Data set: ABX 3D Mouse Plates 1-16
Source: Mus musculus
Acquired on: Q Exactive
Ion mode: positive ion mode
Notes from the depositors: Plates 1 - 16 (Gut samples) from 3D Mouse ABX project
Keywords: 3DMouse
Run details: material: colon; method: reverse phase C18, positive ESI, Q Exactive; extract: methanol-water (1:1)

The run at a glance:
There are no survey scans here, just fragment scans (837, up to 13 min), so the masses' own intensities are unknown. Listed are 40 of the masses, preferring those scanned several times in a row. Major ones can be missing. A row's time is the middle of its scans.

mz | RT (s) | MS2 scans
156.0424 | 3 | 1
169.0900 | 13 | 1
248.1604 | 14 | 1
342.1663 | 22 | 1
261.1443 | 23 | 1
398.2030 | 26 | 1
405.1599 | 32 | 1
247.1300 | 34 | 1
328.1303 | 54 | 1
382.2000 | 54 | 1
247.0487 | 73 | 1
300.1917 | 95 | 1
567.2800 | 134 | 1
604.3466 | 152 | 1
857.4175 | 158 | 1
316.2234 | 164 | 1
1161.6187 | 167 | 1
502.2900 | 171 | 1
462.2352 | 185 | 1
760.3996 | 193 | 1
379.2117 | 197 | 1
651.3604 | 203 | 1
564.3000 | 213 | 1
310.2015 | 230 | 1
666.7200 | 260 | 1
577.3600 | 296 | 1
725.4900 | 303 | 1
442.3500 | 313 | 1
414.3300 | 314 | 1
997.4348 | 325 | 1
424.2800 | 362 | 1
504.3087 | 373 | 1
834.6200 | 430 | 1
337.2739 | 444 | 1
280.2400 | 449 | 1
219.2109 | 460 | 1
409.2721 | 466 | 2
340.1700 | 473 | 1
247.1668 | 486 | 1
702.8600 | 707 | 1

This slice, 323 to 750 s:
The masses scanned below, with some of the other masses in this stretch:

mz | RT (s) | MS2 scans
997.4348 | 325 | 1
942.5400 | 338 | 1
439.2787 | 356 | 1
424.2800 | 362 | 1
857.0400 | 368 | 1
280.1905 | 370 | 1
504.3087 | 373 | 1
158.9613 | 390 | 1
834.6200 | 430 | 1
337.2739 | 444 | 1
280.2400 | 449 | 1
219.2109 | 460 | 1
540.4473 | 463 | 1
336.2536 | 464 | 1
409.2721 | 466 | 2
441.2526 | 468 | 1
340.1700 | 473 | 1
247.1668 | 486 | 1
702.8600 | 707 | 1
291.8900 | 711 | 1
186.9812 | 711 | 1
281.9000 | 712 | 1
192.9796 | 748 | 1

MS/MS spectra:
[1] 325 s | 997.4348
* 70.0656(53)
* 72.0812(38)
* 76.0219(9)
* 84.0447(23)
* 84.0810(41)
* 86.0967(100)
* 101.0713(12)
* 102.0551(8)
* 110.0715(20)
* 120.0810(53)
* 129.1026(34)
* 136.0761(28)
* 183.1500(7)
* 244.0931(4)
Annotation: Small ions: 136.0761 C8H10NO+, 120.0810 C8H10N+, 110.0715 C5H8N3+, 102.0551 C4H8NO2+, 101.0713 C4H9N2O+, 86.0967 C5H12N+, 84.0810 C5H10N+, 84.0447 C4H6NO+, 72.0812 C4H10N+, 70.0656 C4H8N+. Often a marker: 136.0761 (tyrosine immonium), 120.0810 (phenylalanine immonium), 110.0715 (histidine immonium); isomers are possible. No formula scored well. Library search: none.

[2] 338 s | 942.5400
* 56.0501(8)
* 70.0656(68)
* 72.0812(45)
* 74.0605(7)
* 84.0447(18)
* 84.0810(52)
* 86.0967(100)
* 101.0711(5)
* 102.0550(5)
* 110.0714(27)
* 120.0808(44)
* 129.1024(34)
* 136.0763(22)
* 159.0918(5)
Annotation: Small ions: 159.0918 C10H11N2+, 136.0763 C8H10NO+, 120.0808 C8H10N+, 110.0714 C5H8N3+, 102.0550 C4H8NO2+, 101.0711 C4H9N2O+, 86.0967 C5H12N+, 84.0810 C5H10N+, 84.0447 C4H6NO+, 74.0605 C3H8NO+, 72.0812 C4H10N+, 70.0656 C4H8N+, 56.0501 C3H6N+. Often a marker: 136.0763 (tyrosine immonium), 120.0808 (phenylalanine immonium), 110.0714 (histidine immonium); isomers are possible. No formula scored well. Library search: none.

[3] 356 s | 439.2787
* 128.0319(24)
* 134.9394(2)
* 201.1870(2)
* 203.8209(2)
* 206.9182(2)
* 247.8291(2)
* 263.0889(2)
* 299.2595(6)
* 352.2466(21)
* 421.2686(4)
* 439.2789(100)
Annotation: Ion C21H40N2NaO6+, likely [M+Na]+ of C21H40N2O6; structure open. Class: Carboxylic acids and derivatives.
Peaks: 439.2789: C21H40N2NaO6+ (precursor) | 421.2686: C21H38N2NaO5+ (loss of H2O) | 352.2466: C18H35NNaO4+ (loss of C3H5NO2) | 299.2595: C18H35O3+ | 128.0319: C3H7NNaO3+
Structure candidates for C21H40N2O6 [M+Na]+, most likely first: CCCCCCCCCCCCCC(O)CC(=O)NCC(=O)NC(CO)C(=O)O (in silico) 7% | CC(C)CCCCCCCCCCC(O)CC(=O)NCC(=O)NC(CO)C(=O)O (in silico) 5% | not listed 88%

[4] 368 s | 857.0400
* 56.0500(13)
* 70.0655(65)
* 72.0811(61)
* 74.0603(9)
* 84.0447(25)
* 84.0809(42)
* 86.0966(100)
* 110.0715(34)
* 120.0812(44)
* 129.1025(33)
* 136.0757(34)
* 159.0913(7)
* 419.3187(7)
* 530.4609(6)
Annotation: Small ions: 159.0913 C10H11N2+, 136.0757 C8H10NO+, 120.0812 C8H10N+, 110.0715 C5H8N3+, 86.0966 C5H12N+, 84.0809 C5H10N+, 84.0447 C4H6NO+, 74.0603 C3H8NO+, 72.0811 C4H10N+, 70.0655 C4H8N+, 56.0500 C3H6N+. Often a marker: 136.0757 (tyrosine immonium), 120.0812 (phenylalanine immonium), 110.0715 (histidine immonium); isomers are possible. No formula scored well. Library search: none.

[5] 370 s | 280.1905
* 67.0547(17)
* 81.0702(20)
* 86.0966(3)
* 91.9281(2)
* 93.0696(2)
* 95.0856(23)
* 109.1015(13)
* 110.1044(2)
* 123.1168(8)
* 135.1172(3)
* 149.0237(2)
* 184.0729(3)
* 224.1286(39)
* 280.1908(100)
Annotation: Composition C16H26NO3+; not identified further.
Peaks: 280.1908: C16H26NO3+ (precursor) | 224.1286: C12H18NO3+ (loss of C4H8) | 149.0237: C8H5O3+ | 135.1172: C10H15+ | 123.1168: C9H15+ | 109.1015: C8H13+ | 95.0856: C7H11+ | 93.0696: C7H9+ | 86.0966: C5H12N+ | 81.0702: C6H9+ | 67.0547: C5H7+

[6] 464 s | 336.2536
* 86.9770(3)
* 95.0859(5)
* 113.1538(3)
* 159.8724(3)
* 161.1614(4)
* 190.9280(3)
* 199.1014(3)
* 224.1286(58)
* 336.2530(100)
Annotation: Composition C20H34NO3+; not identified further.
Peaks: 336.2530: C20H34NO3+ (precursor) | 224.1286: C12H18NO3+ | 95.0859: C7H11+

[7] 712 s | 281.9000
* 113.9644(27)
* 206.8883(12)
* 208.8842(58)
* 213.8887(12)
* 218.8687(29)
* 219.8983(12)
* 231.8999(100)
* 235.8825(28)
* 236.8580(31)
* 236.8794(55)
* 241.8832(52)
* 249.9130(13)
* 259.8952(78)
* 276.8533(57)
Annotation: Likely inorganic or metal-containing ion.

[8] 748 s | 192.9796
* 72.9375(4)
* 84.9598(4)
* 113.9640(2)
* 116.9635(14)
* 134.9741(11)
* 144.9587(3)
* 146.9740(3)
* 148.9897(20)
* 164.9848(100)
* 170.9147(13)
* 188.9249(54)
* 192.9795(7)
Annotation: Likely inorganic or metal-containing ion.

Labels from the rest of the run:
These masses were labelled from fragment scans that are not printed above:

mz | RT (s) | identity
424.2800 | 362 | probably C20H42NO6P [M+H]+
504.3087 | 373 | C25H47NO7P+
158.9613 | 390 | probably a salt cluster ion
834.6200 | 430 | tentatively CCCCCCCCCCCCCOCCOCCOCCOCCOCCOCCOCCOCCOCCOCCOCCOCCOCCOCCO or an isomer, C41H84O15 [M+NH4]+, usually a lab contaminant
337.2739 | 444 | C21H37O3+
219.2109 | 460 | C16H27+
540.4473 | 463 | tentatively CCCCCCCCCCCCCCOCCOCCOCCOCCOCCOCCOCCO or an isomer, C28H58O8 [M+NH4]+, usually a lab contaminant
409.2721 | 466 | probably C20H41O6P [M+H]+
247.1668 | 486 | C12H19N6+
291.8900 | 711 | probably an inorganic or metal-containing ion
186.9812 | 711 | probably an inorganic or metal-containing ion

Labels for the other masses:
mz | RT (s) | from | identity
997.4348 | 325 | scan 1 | unassigned
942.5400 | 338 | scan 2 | unassigned
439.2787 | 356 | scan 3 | probably C21H40N2O6 [M+Na]+
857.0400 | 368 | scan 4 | unassigned
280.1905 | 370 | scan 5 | C16H26NO3+
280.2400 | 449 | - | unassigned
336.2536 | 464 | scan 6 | C20H34NO3+
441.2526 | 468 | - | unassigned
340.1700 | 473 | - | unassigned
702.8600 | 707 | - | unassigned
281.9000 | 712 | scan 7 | probably an inorganic or metal-containing ion
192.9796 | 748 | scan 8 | probably an inorganic or metal-containing ion